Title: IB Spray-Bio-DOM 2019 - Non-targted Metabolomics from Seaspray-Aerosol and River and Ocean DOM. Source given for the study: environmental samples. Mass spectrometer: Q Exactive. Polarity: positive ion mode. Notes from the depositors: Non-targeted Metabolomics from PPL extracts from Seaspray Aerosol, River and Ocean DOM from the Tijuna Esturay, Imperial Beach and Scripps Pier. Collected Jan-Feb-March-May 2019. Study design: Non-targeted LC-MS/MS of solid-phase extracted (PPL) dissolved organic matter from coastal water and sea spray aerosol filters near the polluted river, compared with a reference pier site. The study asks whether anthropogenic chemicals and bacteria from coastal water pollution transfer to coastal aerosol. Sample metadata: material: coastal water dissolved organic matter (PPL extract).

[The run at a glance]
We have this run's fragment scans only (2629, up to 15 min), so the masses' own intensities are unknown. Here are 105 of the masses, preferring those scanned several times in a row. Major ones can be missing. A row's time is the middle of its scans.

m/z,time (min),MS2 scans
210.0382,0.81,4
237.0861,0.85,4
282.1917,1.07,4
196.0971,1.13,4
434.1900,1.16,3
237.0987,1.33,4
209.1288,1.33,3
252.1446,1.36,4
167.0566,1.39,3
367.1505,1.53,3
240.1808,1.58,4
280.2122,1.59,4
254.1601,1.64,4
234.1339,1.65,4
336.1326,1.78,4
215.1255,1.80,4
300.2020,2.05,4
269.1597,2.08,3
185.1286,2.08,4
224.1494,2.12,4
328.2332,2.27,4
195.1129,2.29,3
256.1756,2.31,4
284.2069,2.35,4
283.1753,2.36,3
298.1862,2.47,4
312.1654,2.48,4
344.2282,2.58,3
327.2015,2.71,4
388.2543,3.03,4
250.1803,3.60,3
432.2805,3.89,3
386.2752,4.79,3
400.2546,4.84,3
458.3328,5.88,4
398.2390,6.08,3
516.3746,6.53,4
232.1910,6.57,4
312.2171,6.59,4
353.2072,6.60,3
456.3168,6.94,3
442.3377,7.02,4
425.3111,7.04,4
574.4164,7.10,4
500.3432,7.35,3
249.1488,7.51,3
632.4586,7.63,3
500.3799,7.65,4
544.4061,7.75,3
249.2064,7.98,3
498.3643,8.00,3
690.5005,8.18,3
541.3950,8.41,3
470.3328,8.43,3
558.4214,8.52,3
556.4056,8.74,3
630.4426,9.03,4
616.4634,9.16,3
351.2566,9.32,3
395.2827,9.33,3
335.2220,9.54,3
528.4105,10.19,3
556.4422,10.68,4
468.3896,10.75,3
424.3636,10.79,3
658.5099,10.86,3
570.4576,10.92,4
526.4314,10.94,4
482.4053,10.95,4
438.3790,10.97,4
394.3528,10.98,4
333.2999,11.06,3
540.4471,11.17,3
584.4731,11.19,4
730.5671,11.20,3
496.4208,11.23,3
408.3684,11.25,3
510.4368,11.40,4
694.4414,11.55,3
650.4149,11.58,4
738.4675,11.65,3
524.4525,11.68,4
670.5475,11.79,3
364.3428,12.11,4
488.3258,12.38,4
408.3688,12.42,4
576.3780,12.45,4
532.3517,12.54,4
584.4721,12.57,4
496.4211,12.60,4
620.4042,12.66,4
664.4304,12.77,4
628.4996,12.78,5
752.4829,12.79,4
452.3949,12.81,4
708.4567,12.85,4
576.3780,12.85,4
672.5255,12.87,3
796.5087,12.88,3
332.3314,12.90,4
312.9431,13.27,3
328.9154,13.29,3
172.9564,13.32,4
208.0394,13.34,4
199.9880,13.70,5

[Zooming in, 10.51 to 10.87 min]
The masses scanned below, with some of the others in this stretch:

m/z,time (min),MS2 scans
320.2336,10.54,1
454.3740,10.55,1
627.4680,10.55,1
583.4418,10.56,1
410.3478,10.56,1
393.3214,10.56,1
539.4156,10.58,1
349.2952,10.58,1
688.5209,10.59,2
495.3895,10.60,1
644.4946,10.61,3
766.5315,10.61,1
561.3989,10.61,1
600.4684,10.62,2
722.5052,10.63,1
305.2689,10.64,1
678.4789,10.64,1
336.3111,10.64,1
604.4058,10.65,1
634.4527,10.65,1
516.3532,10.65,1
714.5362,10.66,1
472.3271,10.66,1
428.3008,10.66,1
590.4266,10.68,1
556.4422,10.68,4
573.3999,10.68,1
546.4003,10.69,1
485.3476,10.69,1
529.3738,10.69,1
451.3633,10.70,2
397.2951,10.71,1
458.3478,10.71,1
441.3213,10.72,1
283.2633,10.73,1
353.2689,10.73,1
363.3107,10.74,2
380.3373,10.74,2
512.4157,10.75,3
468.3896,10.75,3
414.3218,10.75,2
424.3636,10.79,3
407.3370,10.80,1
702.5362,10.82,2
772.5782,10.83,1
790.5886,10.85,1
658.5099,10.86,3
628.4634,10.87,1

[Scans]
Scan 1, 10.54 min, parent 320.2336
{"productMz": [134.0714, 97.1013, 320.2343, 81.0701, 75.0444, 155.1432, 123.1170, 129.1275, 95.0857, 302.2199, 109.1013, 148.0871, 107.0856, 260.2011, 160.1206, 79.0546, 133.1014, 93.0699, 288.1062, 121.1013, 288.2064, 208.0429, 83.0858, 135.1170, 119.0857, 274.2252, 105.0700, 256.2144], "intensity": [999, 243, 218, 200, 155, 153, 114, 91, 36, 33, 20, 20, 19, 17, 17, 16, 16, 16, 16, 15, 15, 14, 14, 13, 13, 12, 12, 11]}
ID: Ion C18H30N3O2+, likely [M+H]+ of C18H29N3O2; structure open. Estimated probability 0.70.
Peak formulas, by exact mass:
- 75.0444 C3H7O2+
- 81.0701 C6H9+
- 97.1013 C7H13+
- 123.1170 C9H15+ (C9H15N3O2 lost)
- 129.1275 C8H17O+ (C10H13N3O lost)
- 134.0714 C7H8N3+ (C11H22O2 lost)
- 155.1432 C10H19O+ (C8H11N3O lost)
- 320.2343 C18H30N3O2+ precursor

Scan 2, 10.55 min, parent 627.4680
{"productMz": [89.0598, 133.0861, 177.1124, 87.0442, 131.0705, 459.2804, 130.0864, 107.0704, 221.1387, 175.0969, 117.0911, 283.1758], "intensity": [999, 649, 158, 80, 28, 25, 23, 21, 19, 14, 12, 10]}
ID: Tentatively CCCCCCCCCCCCOCCOCCOCCOCCOCCOCCOCCOCCOCCOCCO or a related isomer (C32H66O11, [M+H]+). Estimated probability 0.55. Class: Organooxygen compounds.
Peak formulas, by exact mass:
- 87.0442 C4H7O2+
- 89.0598 C4H9O2+
- 177.1124 C8H17O4+

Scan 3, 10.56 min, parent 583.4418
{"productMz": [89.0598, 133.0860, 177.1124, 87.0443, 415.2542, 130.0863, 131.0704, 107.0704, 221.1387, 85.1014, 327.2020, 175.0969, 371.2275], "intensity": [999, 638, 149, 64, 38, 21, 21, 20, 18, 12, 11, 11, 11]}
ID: [M+H]+ of C30H62O10: Polidocanol, CCCCCCCCCCCCOCCOCCOCCOCCOCCOCCOCCOCCOCCO, or an isomer much like it. Estimated probability 0.94. Class: Organooxygen compounds.
Peak formulas, by exact mass:
- 87.0443 C4H7O2+
- 89.0598 C4H9O2+
- 177.1124 C8H17O4+

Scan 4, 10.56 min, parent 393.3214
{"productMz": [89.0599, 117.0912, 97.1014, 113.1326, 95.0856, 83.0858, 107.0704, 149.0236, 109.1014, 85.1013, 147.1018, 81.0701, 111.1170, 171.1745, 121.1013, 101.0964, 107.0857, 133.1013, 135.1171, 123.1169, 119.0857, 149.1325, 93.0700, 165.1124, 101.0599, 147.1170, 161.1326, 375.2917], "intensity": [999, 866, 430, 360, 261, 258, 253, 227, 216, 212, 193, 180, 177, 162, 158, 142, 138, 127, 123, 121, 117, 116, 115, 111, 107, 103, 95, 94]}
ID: Ion C21H45O6+, likely [M+H]+ of C21H44O6; structure open. Estimated probability 0.82.
Peak formulas, by exact mass:
- 81.0701 C6H9+
- 83.0858 C6H11+
- 85.1013 C6H13+
- 93.0700 C7H9+
- 95.0856 C7H11+
- 97.1014 C7H13+
- 101.0599 C5H9O2+
- 101.0964 C6H13O+
- 107.0704 C4H11O3+
- 107.0857 C8H11+
- 109.1014 C8H13+
- 111.1170 C8H15+
- 113.1326 C8H17+
- 117.0912 C6H13O2+
- 119.0857 C9H11+
- 121.1013 C9H13+
- 123.1169 C9H15+
- 135.1171 C10H15+
- 147.1018 C7H15O3+
- 147.1170 C11H15+
- 149.1325 C11H17+
- 161.1326 C12H17+
- 165.1124 C7H17O4+
- 171.1745 C11H23O+

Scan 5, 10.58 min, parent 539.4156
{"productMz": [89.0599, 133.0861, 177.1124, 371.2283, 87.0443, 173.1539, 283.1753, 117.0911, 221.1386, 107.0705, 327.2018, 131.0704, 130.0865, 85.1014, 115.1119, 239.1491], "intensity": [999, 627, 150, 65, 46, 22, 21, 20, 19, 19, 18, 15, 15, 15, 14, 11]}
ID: [M+H]+ of C28H58O9; probably Octaethylene glycol monododecyl ether, CCCCCCCCCCCCOCCOCCOCCOCCOCCOCCOCCOCCO or a near isomer. Estimated probability 0.79. Class: Organooxygen compounds.
Peak formulas, by exact mass:
- 87.0443 C4H7O2+
- 89.0599 C4H9O2+
- 177.1124 C8H17O4+
- 371.2283 C16H35O9+ (C12H24 lost)

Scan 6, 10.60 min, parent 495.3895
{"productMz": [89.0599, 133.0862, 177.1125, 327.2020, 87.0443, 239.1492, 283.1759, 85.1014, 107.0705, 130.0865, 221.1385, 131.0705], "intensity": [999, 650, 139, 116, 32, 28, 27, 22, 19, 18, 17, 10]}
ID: Level 3: related to the [M+H]+ ion of Laureth-5, CCCCCCCCCCCCOCCOCCOCCOCCOCCO, with +C4H8O2 (+88.0524 Da). Formula C26H54O8, [M+H]+. Treat the relationship as a lead only.
Peak formulas, by exact mass:
- 85.1014 C6H13+
- 89.0599 C4H9O2+
- 177.1125 C8H17O4+
- 221.1385 C10H21O5+
- 239.1492 C10H23O6+
- 283.1759 C12H27O7+
- 327.2020 C14H31O8+ (C12H24 lost)

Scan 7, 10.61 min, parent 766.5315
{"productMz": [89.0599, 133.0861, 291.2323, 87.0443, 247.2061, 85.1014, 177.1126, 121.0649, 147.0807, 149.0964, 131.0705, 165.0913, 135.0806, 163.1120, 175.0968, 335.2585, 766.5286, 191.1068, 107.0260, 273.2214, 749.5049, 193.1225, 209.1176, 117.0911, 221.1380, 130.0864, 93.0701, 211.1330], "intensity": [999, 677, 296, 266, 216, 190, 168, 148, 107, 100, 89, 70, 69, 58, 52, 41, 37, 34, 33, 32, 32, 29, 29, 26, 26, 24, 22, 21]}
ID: Tentatively CCCCCCCCCc1ccc(OCCOCCOCCOCCOCCOCCOCCOCCOCCOCCOCCOCCO)cc1 or a related isomer (C39H72O13, [M+NH4]+). Estimated probability 0.52.
Peak formulas, by exact mass:
- 85.1014 C6H13+
- 87.0443 C4H7O2+
- 89.0599 C4H9O2+
- 121.0649 C8H9O+
- 131.0705 C6H11O3+
- 135.0806 C9H11O+
- 147.0807 C10H11O+
- 149.0964 C10H13O+
- 163.1120 C11H15O+
- 165.0913 C10H13O2+
- 175.0968 C8H15O4+
- 177.1126 C8H17O4+
- 247.2061 C17H27O+
- 291.2323 C19H31O2+
- 335.2585 C21H35O3+
- 766.5286 C39H76NO13+ precursor
Structure candidates for C39H72O13 [M+NH4]+, most likely first:
- 0.33 CCCCCCCCCc1ccc(OCCOCCOCCOCCOCCOCCOCCOCCOCCOCCOCCOCCO)cc1
- 0.04 CCCCCCC(C)(C)c1ccc(OCCOCCOCCOCCOCCOCCOCCOCCOCCOCCOCCOCCO)cc1
- 0.63 other

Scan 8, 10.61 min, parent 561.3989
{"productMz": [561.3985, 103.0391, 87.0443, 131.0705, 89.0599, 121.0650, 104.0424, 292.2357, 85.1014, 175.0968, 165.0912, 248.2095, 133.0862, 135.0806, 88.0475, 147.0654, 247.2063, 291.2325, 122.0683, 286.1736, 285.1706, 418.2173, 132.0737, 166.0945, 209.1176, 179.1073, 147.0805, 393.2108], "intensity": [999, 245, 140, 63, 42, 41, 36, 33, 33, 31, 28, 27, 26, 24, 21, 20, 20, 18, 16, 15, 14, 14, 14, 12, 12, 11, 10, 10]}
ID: Appears at about the same time as scan 5, and together they fit one molecule, C28H58O9, as [M+H]+ there and [M+Na]+ here. From this scan alone: By mass alone: 165.0912 C10H13O2+, 147.0654 C6H11O4+, 135.0806 C9H11O+, 131.0705 C6H11O3+, 121.0650 C8H9O+, 103.0391 C4H7O3+, 89.0599 C4H9O2+, 87.0443 C4H7O2+, 85.1014 C6H13+.

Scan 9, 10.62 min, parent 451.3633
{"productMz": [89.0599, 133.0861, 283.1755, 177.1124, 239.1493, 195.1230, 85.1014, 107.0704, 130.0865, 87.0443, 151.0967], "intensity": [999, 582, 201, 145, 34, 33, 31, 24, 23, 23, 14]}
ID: Tentatively Hexaethylene glycol monododecyl ether, CCCCCCCCCCCCOCCOCCOCCOCCOCCOCCO or a related isomer (C24H50O7, [M+H]+). Estimated probability 0.56. Class: Organooxygen compounds.
Peak formulas, by exact mass:
- 283.1755 C12H27O7+ (C12H24 lost)

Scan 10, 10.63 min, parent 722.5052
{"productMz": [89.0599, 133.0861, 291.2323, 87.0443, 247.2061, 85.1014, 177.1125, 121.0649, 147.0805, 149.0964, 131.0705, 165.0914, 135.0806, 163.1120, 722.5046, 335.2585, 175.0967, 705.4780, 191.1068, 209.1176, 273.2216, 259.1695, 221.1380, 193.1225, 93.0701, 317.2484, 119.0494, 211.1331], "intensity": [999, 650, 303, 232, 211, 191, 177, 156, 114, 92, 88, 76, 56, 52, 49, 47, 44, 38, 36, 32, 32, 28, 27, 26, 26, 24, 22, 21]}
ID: Tentatively CCCCCCCCCc1ccc(OCCOCCOCCOCCOCCOCCOCCOCCOCCOCCOCCO)cc1 or a related isomer (C37H68O12, [M+NH4]+). Estimated probability 0.52. Class: Phenol ethers.
Peak formulas, by exact mass:
- 85.1014 C6H13+
- 87.0443 C4H7O2+
- 89.0599 C4H9O2+
- 121.0649 C8H9O+
- 131.0705 C6H11O3+
- 135.0806 C9H11O+
- 147.0805 C10H11O+
- 149.0964 C10H13O+
- 163.1120 C11H15O+
- 165.0914 C10H13O2+
- 175.0967 C8H15O4+
- 177.1125 C8H17O4+
- 247.2061 C17H27O+
- 291.2323 C19H31O2+
- 335.2585 C21H35O3+
- 722.5046 C37H72NO12+ precursor
Structure candidates for C37H68O12 [M+NH4]+, most likely first:
- 0.37 CCCCCCCCCc1ccc(OCCOCCOCCOCCOCCOCCOCCOCCOCCOCCOCCO)cc1
- 0.11 CCCCCCC(C)(C)c1ccc(OCCOCCOCCOCCOCCOCCOCCOCCOCCOCCOCCO)cc1
- 0.06 CCC(C)CCC(CC)c1ccc(OCCOCCOCCOCCOCCOCCOCCOCCOCCOCCOCCO)cc1
- 0.46 other

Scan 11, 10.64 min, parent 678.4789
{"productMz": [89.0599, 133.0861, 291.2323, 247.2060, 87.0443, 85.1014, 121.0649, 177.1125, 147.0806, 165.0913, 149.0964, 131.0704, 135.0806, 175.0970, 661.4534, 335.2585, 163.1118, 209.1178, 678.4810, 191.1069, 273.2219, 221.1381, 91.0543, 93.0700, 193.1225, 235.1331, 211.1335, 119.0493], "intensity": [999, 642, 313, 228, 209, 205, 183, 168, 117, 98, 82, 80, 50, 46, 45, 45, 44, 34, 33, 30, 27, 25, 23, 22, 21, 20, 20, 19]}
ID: Tentatively CCCCCCCCCc1ccc(OCCOCCOCCOCCOCCOCCOCCOCCOCCOCCO)cc1 or a related isomer (C35H64O11, [M+NH4]+). Estimated probability 0.52. Class: Phenol ethers.
Peak formulas, by exact mass:
- 85.1014 C6H13+
- 87.0443 C4H7O2+
- 89.0599 C4H9O2+
- 121.0649 C8H9O+
- 131.0704 C6H11O3+
- 135.0806 C9H11O+
- 147.0806 C10H11O+
- 149.0964 C10H13O+
- 163.1118 C11H15O+
- 165.0913 C10H13O2+
- 175.0970 C8H15O4+
- 177.1125 C8H17O4+
- 247.2060 C17H27O+
- 291.2323 C19H31O2+
- 335.2585 C21H35O3+
- 661.4534 C35H65O11+ (NH3 lost)
- 678.4810 C35H68NO11+ precursor
Structure candidates for C35H64O11 [M+NH4]+, most likely first:
- 0.18 CCCCCCCCCc1ccc(OCCOCCOCCOCCOCCOCCOCCOCCOCCOCCO)cc1
- 0.14 CCCCCCC(C)(C)c1ccc(OCCOCCOCCOCCOCCOCCOCCOCCOCCOCCO)cc1
- 0.06 CC(C)CC(C)CC(C)c1ccc(OCCOCCOCCOCCOCCOCCOCCOCCOCCOCCO)cc1
- 0.62 other

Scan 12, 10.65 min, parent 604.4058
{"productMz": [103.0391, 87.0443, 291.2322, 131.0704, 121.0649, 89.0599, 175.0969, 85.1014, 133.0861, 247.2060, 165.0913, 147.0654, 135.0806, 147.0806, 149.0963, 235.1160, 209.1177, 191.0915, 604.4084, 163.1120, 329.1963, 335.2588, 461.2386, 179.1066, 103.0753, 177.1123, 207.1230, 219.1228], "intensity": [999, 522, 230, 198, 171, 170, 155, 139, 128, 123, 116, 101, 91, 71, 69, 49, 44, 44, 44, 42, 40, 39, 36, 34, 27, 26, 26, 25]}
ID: Tentatively CCCCCCCCCc1ccc(OCCOCCOCCOCCOCCOCCOCCOCC(=O)O)cc1 or a related isomer (C31H54O10, [M+NH4]+). Estimated probability 0.53. Class: Phenol ethers.
Peak formulas, by exact mass:
- 85.1014 C6H13+
- 87.0443 C4H7O2+
- 89.0599 C4H9O2+
- 103.0391 C4H7O3+
- 121.0649 C8H9O+
- 131.0704 C6H11O3+
- 135.0806 C9H11O+
- 147.0654 C6H11O4+
- 147.0806 C10H11O+
- 149.0963 C10H13O+
- 163.1120 C11H15O+
- 165.0913 C10H13O2+
- 175.0969 C8H15O4+
- 191.0915 C8H15O5+
- 209.1177 C12H17O3+
- 247.2060 C17H27O+
- 291.2322 C19H31O2+
- 329.1963 C17H29O6+
- 604.4084 C31H58NO10+ precursor
Structure candidates for C31H54O10 [M+NH4]+, most likely first:
- 0.39 CCCCCCCCCc1ccc(OCCOCCOCCOCCOCCOCCOCCOCC(=O)O)cc1
- 0.05 CCC(C)CCC(CC)c1ccc(OCCOCCOCCOCCOCCOCCOCCOCC(=O)O)cc1
- 0.03 CCCCCCC(C)(C)c1ccc(OCCOCCOCCOCCOCCOCCOCCOCC(=O)O)cc1 (in silico)
- 0.53 other

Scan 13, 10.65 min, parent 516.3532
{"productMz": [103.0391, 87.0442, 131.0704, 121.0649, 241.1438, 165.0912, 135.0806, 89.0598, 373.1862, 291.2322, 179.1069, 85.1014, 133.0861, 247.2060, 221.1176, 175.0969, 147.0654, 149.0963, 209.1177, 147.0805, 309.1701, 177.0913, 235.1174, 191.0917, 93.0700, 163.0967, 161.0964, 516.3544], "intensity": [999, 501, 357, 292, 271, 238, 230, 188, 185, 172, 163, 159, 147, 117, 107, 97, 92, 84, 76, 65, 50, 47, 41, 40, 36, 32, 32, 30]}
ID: Tentatively CCCCCCCCCc1ccc(OCCOCCOCCOCCOCCOCC(=O)O)cc1 or a related isomer (C27H46O8, [M+NH4]+). Estimated probability 0.52.
Peak formulas, by exact mass:
- 85.1014 C6H13+
- 87.0442 C4H7O2+
- 103.0391 C4H7O3+
- 121.0649 C8H9O+
- 131.0704 C6H11O3+
- 135.0806 C9H11O+
- 147.0654 C6H11O4+
- 147.0805 C10H11O+
- 149.0963 C10H13O+
- 165.0912 C10H13O2+
- 175.0969 C8H15O4+
- 177.0913 C11H13O2+
- 179.1069 C11H15O2+
- 209.1177 C12H17O3+
- 221.1176 C13H17O3+
- 235.1174 C10H19O6+
- 241.1438 C13H21O4+
- 247.2060 C17H27O+
- 291.2322 C19H31O2+
- 373.1862 C18H29O8+ (C9H21N lost)
- 516.3544 C27H50NO8+ precursor
Structure candidates for C27H46O8 [M+NH4]+, most likely first:
- 0.42 CCCCCCCCCc1ccc(OCCOCCOCCOCCOCCOCC(=O)O)cc1
- 0.08 CCC(C)CCC(CC)c1ccc(OCCOCCOCCOCCOCCOCC(=O)O)cc1
- 0.50 other

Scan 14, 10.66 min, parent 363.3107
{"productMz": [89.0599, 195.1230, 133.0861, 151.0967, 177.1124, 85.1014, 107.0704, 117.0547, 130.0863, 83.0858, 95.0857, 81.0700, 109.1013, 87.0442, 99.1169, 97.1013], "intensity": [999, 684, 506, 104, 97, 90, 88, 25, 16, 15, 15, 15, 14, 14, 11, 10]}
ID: Tentatively 3,6,9,12-Tetraoxatetracosan-1-ol, CCCCCCCCCCCCOCCOCCOCCOCCO or a related isomer (C20H42O5, [M+H]+). Estimated probability 0.50. Class: Organooxygen compounds.
Peak formulas, by exact mass:
- 85.1014 C6H13+
- 107.0704 C4H11O3+
- 151.0967 C6H15O4+
- 195.1230 C8H19O5+ (C12H24 lost)

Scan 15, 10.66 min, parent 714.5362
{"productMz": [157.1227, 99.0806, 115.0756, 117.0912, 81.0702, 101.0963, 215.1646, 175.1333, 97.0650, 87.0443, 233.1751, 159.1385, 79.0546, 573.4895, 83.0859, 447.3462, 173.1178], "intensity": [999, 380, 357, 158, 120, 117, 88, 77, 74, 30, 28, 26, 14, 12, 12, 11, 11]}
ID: Tentative composition C36H76NO12+. Estimated probability 0.69.
Peak formulas, by exact mass:
- 81.0702 C6H9+
- 97.0650 C6H9O+
- 99.0806 C6H11O+
- 101.0963 C6H13O+
- 115.0756 C6H11O2+
- 117.0912 C6H13O2+
- 157.1227 C9H17O2+
- 175.1333 C9H19O3+
- 215.1646 C12H23O3+
Structure candidates for C36H72O12 [M+NH4]+, most likely first:
- 0.17 C=CCOCC(C)OCC(C)OCC(C)OCC(C)OCC(C)OCC(C)OCC(C)OCC(C)OCC(C)OCC(C)OCC(C)O (in silico)
- 0.83 other

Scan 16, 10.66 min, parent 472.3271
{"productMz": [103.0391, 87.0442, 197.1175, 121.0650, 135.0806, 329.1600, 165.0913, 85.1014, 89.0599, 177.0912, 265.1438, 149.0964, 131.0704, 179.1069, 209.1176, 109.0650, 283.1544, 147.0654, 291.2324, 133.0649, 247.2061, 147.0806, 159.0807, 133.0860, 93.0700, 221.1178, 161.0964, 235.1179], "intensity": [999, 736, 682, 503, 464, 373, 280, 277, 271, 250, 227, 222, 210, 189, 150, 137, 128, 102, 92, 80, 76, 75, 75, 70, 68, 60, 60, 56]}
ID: Tentatively CCCCCCCCCc1ccc(OCCOCCOCCOCCOCC(=O)O)cc1 or a related isomer (C25H42O7, [M+NH4]+). Estimated probability 0.52.
Peak formulas, by exact mass:
- 85.1014 C6H13+
- 87.0442 C4H7O2+
- 93.0700 C7H9+
- 103.0391 C4H7O3+
- 109.0650 C7H9O+
- 121.0650 C8H9O+
- 131.0704 C6H11O3+
- 133.0649 C9H9O+
- 135.0806 C9H11O+
- 147.0654 C6H11O4+
- 147.0806 C10H11O+
- 149.0964 C10H13O+
- 159.0807 C11H11O+
- 161.0964 C11H13O+
- 165.0913 C10H13O2+
- 177.0912 C11H13O2+
- 179.1069 C11H15O2+
- 197.1175 C11H17O3+
- 209.1176 C12H17O3+
- 221.1178 C13H17O3+
- 235.1179 C10H19O6+
- 247.2061 C17H27O+
- 283.1544 C15H23O5+ (C10H23NO2 lost)
- 291.2324 C19H31O2+ (C6H15NO5 lost)
- 329.1600 C16H25O7+ (C9H21N lost)
Structure candidates for C25H42O7 [M+NH4]+, most likely first:
- 0.21 CCCCCCCCCc1ccc(OCCOCCOCCOCCOCC(=O)O)cc1
- 0.09 CCC(C)CCC(CC)c1ccc(OCCOCCOCCOCCOCC(=O)O)cc1
- 0.05 CCCCCCC(C)(C)c1ccc(OCCOCCOCCOCCOCC(=O)O)cc1 (in silico)
- 0.65 other

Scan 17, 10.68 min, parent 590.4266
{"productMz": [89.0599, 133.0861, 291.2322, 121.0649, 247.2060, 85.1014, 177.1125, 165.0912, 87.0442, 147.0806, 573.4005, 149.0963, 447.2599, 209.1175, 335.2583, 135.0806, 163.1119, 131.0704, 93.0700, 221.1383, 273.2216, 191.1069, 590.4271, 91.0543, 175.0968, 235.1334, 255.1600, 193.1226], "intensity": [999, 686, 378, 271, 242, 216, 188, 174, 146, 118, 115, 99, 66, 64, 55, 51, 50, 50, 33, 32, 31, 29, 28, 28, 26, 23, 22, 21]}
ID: Tentatively CCCCCCCCCc1ccc(OCCOCCOCCOCCOCCOCCOCCOCCO)cc1 or a related isomer (C31H56O9, [M+NH4]+). Estimated probability 0.52. Class: Phenol ethers.
Peak formulas, by exact mass:
- 85.1014 C6H13+
- 87.0442 C4H7O2+
- 121.0649 C8H9O+
- 131.0704 C6H11O3+
- 135.0806 C9H11O+
- 147.0806 C10H11O+
- 149.0963 C10H13O+
- 163.1119 C11H15O+
- 165.0912 C10H13O2+
- 209.1175 C12H17O3+
- 247.2060 C17H27O+
- 291.2322 C19H31O2+
- 447.2599 C22H39O9+ (C9H21N lost)
- 573.4005 C31H57O9+ (NH3 lost)
- 590.4271 C31H60NO9+ precursor
Structure candidates for C31H56O9 [M+NH4]+, most likely first:
- 0.30 CCCCCCCCCc1ccc(OCCOCCOCCOCCOCCOCCOCCOCCO)cc1
- 0.20 CCCCCCC(C)(C)c1ccc(OCCOCCOCCOCCOCCOCCOCCOCCO)cc1
- 0.50 other

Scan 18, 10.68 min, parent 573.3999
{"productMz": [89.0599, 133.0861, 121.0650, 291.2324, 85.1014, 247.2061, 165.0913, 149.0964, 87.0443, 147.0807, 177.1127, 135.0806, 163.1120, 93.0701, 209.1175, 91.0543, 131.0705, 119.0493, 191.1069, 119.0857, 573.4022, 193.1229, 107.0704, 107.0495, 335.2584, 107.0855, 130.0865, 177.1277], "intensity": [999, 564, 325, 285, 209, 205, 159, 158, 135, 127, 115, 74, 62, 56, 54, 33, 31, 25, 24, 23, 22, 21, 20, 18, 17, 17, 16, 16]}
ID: Appears at about the same time as scan 17, and the two masses fit one molecule, C31H56O9, as [M+NH4]+ there and [M+H]+ here. Tentatively CCCCCCCCCc1ccc(OCCOCCOCCOCCOCCOCCOCCOCCO)cc1 or a related isomer (C31H56O9, [M+H]+). Estimated probability 0.52. Class: Phenol ethers.
Peak formulas, by exact mass:
- 85.1014 C6H13+
- 87.0443 C4H7O2+
- 93.0701 C7H9+
- 121.0650 C8H9O+
- 135.0806 C9H11O+
- 147.0807 C10H11O+
- 149.0964 C10H13O+
- 163.1120 C11H15O+
- 165.0913 C10H13O2+
- 209.1175 C12H17O3+
- 247.2061 C17H27O+
- 291.2324 C19H31O2+
- 573.4022 C31H57O9+ precursor
Structure candidates for C31H56O9 [M+H]+, most likely first:
- 0.25 CCCCCCCCCc1ccc(OCCOCCOCCOCCOCCOCCOCCOCCO)cc1
- 0.06 CCCCCCC(C)(C)c1ccc(OCCOCCOCCOCCOCCOCCOCCOCCO)cc1
- 0.03 CCC(C)CCC(CC)c1ccc(OCCOCCOCCOCCOCCOCCOCCOCCO)cc1
- 0.66 other

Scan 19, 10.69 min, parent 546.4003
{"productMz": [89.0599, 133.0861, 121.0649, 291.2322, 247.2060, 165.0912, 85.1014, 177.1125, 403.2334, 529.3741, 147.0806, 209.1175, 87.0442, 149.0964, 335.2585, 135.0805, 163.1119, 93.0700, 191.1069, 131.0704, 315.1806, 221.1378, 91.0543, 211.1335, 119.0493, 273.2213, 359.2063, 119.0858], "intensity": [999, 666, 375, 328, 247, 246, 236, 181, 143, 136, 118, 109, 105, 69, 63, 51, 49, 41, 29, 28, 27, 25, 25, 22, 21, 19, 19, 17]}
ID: Tentatively CCCCCCCCCc1ccc(OCCOCCOCCOCCOCCOCCOCCO)cc1 or a related isomer (C29H52O8, [M+NH4]+). Estimated probability 0.52.
Peak formulas, by exact mass:
- 85.1014 C6H13+
- 87.0442 C4H7O2+
- 93.0700 C7H9+
- 121.0649 C8H9O+
- 135.0805 C9H11O+
- 147.0806 C10H11O+
- 149.0964 C10H13O+
- 163.1119 C11H15O+
- 165.0912 C10H13O2+
- 209.1175 C12H17O3+
- 247.2060 C17H27O+
- 291.2322 C19H31O2+
- 403.2334 C20H35O8+ (C9H21N lost)
- 529.3741 C29H53O8+ (NH3 lost)
Structure candidates for C29H52O8 [M+NH4]+, most likely first:
- 0.22 CCCCCCCCCc1ccc(OCCOCCOCCOCCOCCOCCOCCO)cc1
- 0.18 CCCCCCC(C)(C)c1ccc(OCCOCCOCCOCCOCCOCCOCCO)cc1
- 0.60 other

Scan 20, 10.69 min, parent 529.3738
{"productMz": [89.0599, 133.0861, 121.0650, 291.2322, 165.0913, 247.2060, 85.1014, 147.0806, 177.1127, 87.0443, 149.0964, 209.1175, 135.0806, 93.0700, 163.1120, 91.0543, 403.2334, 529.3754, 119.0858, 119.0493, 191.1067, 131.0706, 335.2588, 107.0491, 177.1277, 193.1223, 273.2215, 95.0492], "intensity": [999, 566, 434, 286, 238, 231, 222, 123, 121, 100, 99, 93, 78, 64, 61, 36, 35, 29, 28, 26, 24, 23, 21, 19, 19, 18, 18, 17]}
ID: Comes out with scan 19, and the two masses fit one molecule, C29H52O8, as [M+NH4]+ there and [M+H]+ here. The ion is then C29H53O8+.
Peak formulas, by exact mass:
- 85.1014 C6H13+
- 87.0443 C4H7O2+
- 93.0700 C7H9+
- 121.0650 C8H9O+
- 135.0806 C9H11O+
- 147.0806 C10H11O+
- 149.0964 C10H13O+
- 163.1120 C11H15O+
- 165.0913 C10H13O2+
- 209.1175 C12H17O3+
- 247.2060 C17H27O+
- 291.2322 C19H31O2+
- 529.3754 C29H53O8+ precursor
Structure candidates for C29H52O8 [M+H]+, most likely first:
- 0.22 CCCCCCCCCc1ccc(OCCOCCOCCOCCOCCOCCOCCO)cc1
- 0.15 CCCCCCC(C)(C)c1ccc(OCCOCCOCCOCCOCCOCCOCCO)cc1
- 0.63 other

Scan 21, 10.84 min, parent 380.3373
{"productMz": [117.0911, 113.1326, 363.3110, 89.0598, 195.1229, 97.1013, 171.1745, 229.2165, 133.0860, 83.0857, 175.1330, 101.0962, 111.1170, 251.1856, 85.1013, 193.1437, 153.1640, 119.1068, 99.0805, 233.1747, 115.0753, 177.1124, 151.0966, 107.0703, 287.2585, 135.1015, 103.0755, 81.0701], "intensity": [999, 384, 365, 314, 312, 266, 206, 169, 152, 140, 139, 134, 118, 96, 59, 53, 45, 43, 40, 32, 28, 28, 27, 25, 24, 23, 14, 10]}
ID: Appears at about the same time as scan 14, and the two masses fit one molecule, C20H42O5, as [M+H]+ there and [M+NH4]+ here. [M+NH4]+ of C20H42O5; probably 3,6,9,12-Tetraoxatetracosan-1-ol, CCCCCCCCCCCCOCCOCCOCCOCCO or a near isomer. Estimated probability 0.78.
Peak formulas, by exact mass:
- 83.0857 C6H11+
- 85.1013 C6H13+
- 97.1013 C7H13+
- 101.0962 C6H13O+
- 111.1170 C8H15+
- 113.1326 C8H17+
- 117.0911 C6H13O2+
- 119.1068 C6H15O2+
- 153.1640 C11H21+
- 171.1745 C11H23O+
- 175.1330 C9H19O3+
- 193.1437 C9H21O4+ (C11H25NO lost)
- 195.1229 C8H19O5+ (C12H27N lost)
- 251.1856 C12H27O5+ (C8H19N lost)
- 363.3110 C20H43O5+ (NH3 lost)
Structure candidates for C20H42O5 [M+NH4]+, most likely first:
- 0.42 3,6,9,12-Tetraoxatetracosan-1-ol, CCCCCCCCCCCCOCCOCCOCCOCCO
- 0.05 CCCCCCCCOCC(C)OCC(C)OCC(C)OCC(C)O
- 0.53 other

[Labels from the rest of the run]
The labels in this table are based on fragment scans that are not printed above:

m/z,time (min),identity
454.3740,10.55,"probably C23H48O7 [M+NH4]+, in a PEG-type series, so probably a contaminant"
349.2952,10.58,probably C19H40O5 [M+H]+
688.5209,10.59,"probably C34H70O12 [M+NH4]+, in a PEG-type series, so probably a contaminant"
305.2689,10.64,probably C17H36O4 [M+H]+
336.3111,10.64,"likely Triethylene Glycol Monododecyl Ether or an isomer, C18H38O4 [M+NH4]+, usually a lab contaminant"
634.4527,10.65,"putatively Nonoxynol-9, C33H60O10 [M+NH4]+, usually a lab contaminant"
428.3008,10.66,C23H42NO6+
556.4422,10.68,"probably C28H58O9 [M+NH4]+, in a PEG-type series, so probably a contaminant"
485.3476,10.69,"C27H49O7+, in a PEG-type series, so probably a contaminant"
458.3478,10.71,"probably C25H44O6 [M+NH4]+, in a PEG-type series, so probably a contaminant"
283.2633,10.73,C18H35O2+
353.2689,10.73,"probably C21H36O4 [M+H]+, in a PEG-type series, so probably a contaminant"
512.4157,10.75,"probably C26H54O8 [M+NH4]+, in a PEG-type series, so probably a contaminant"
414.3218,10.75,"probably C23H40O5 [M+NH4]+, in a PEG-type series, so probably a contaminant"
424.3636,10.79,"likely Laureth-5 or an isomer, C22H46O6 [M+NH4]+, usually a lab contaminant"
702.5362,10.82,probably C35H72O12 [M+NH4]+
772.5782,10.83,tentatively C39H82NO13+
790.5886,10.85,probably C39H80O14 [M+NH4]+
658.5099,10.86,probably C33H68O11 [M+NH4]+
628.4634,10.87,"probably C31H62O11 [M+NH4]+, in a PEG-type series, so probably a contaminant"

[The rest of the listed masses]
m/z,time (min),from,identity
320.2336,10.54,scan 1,probably C18H29N3O2 [M+H]+
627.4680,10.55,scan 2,"tentatively CCCCCCCCCCCCOCCOCCOCCOCCOCCOCCOCCOCCOCCOCCO or an isomer, C32H66O11 [M+H]+, usually a lab contaminant"
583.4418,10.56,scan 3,"Polidocanol or an isomer, C30H62O10 [M+H]+, usually a lab contaminant"
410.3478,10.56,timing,probably [M+NH4]+ of the molecule that gives 393.3214 (C21H44O6)
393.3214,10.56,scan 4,probably C21H44O6 [M+H]+
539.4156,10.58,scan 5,"likely Octaethylene glycol monododecyl ether or an isomer, C28H58O9 [M+H]+, usually a lab contaminant"
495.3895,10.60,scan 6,"probably C26H54O8 [M+H]+, in a PEG-type series, so probably a contaminant"
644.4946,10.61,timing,"probably [M+NH4]+ of the molecule that gives 627.4680 (tentatively CCCCCCCCCCCCOCCOCCOCCOCCOCCOCCOCCOCCOCCOCCO or an isomer), usually a lab contaminant"
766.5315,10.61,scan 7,"tentatively CCCCCCCCCc1ccc(OCCOCCOCCOCCOCCOCCOCCOCCOCCOCCOCCOCCO)cc1 or an isomer, C39H72O13 [M+NH4]+, usually a lab contaminant"
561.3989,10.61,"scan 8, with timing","probably [M+Na]+ of the molecule that gives 539.4156 (likely Octaethylene glycol monododecyl ether or an isomer), usually a lab contaminant"
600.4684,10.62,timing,"probably [M+NH4]+ of the molecule that gives 583.4418 (Polidocanol or an isomer), usually a lab contaminant"
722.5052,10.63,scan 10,"tentatively CCCCCCCCCc1ccc(OCCOCCOCCOCCOCCOCCOCCOCCOCCOCCOCCO)cc1 or an isomer, C37H68O12 [M+NH4]+, usually a lab contaminant"
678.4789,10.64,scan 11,"tentatively CCCCCCCCCc1ccc(OCCOCCOCCOCCOCCOCCOCCOCCOCCOCCO)cc1 or an isomer, C35H64O11 [M+NH4]+, usually a lab contaminant"
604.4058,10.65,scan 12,"tentatively CCCCCCCCCc1ccc(OCCOCCOCCOCCOCCOCCOCCOCC(=O)O)cc1 or an isomer, C31H54O10 [M+NH4]+, usually a lab contaminant"
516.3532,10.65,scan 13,"tentatively CCCCCCCCCc1ccc(OCCOCCOCCOCCOCCOCC(=O)O)cc1 or an isomer, C27H46O8 [M+NH4]+, usually a lab contaminant"
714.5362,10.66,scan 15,tentatively C36H76NO12+
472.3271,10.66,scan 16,"tentatively CCCCCCCCCc1ccc(OCCOCCOCCOCCOCC(=O)O)cc1 or an isomer, C25H42O7 [M+NH4]+, usually a lab contaminant"
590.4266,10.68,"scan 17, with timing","probably [M+NH4]+ of the molecule that gives 573.3999 (tentatively CCCCCCCCCc1ccc(OCCOCCOCCOCCOCCOCCOCCOCCO)cc1 or an isomer), usually a lab contaminant"
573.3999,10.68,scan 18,"tentatively CCCCCCCCCc1ccc(OCCOCCOCCOCCOCCOCCOCCOCCO)cc1 or an isomer, C31H56O9 [M+H]+, usually a lab contaminant"
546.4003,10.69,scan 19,"tentatively CCCCCCCCCc1ccc(OCCOCCOCCOCCOCCOCCOCCO)cc1 or an isomer, C29H52O8 [M+NH4]+, usually a lab contaminant"
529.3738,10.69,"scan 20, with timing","probably [M+H]+ of the molecule that gives 546.4003 (tentatively CCCCCCCCCc1ccc(OCCOCCOCCOCCOCCOCCOCCO)cc1 or an isomer), usually a lab contaminant"
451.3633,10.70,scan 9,"tentatively Hexaethylene glycol monododecyl ether or an isomer, C24H50O7 [M+H]+, usually a lab contaminant"
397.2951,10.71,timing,"probably [M+H]+ of the molecule that gives 414.3218 (C23H40O5), in a PEG-type series, so probably a contaminant"
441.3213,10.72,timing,"probably [M+H]+ of the molecule that gives 458.3478 (C25H44O6), in a PEG-type series, so probably a contaminant"
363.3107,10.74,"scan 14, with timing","probably [M+H]+ of the molecule that gives 380.3373 (likely 3,6,9,12-Tetraoxatetracosan-1-ol or an isomer), usually a lab contaminant"
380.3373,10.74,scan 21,"likely 3,6,9,12-Tetraoxatetracosan-1-ol or an isomer, C20H42O5 [M+NH4]+, usually a lab contaminant"
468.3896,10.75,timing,"probably [M+NH4]+ of the molecule that gives 451.3633 (tentatively Hexaethylene glycol monododecyl ether or an isomer), usually a lab contaminant"
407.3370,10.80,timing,"probably [M+H]+ of the molecule that gives 424.3636 (likely Laureth-5 or an isomer), usually a lab contaminant"

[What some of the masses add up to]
- At 10.55 min, 2 masses probably come from one molecule, tentatively CCCCCCCCCCCCOCCOCCOCCOCCOCCOCCOCCOCCOCCOCCO or an isomer (C32H66O11), usually a lab contaminant: 627.4680 [M+H]+ and 644.4946 [M+NH4]+.
- At 10.56 min, 2 masses probably come from one molecule, Polidocanol or an isomer (C30H62O10), usually a lab contaminant: 583.4418 [M+H]+ and 600.4684 [M+NH4]+.
- At 10.56 min, 2 masses probably come from one molecule, C21H44O6: 393.3214 [M+H]+ and 410.3478 [M+NH4]+.
- At 10.58 min, 2 masses probably come from one molecule, likely Octaethylene glycol monododecyl ether or an isomer (C28H58O9), usually a lab contaminant: 539.4156 [M+H]+ and 561.3989 [M+Na]+.
- At 10.68 min, 2 masses probably come from one molecule, tentatively CCCCCCCCCc1ccc(OCCOCCOCCOCCOCCOCCOCCOCCO)cc1 or an isomer (C31H56O9), usually a lab contaminant: 573.3999 [M+H]+ and 590.4266 [M+NH4]+.
- At 10.69 min, 2 masses probably come from one molecule, tentatively CCCCCCCCCc1ccc(OCCOCCOCCOCCOCCOCCOCCO)cc1 or an isomer (C29H52O8), usually a lab contaminant: 546.4003 [M+NH4]+ and 529.3738 [M+H]+.
- At 10.70 min, 2 masses probably come from one molecule, tentatively Hexaethylene glycol monododecyl ether or an isomer (C24H50O7), usually a lab contaminant: 451.3633 [M+H]+ and 468.3896 [M+NH4]+.
- At 10.71 min, 2 masses probably come from one molecule, C25H44O6, in a PEG-type series, so probably a contaminant: 458.3478 [M+NH4]+ and 441.3213 [M+H]+.
- At 10.74 min, 2 masses probably come from one molecule, likely 3,6,9,12-Tetraoxatetracosan-1-ol or an isomer (C20H42O5), usually a lab contaminant: 380.3373 [M+NH4]+ and 363.3107 [M+H]+.
- At 10.75 min, 2 masses probably come from one molecule, C23H40O5, in a PEG-type series, so probably a contaminant: 414.3218 [M+NH4]+ and 397.2951 [M+H]+.
- At 10.79 min, 2 masses probably come from one molecule, likely Laureth-5 or an isomer (C22H46O6), usually a lab contaminant: 424.3636 [M+NH4]+ and 407.3370 [M+H]+.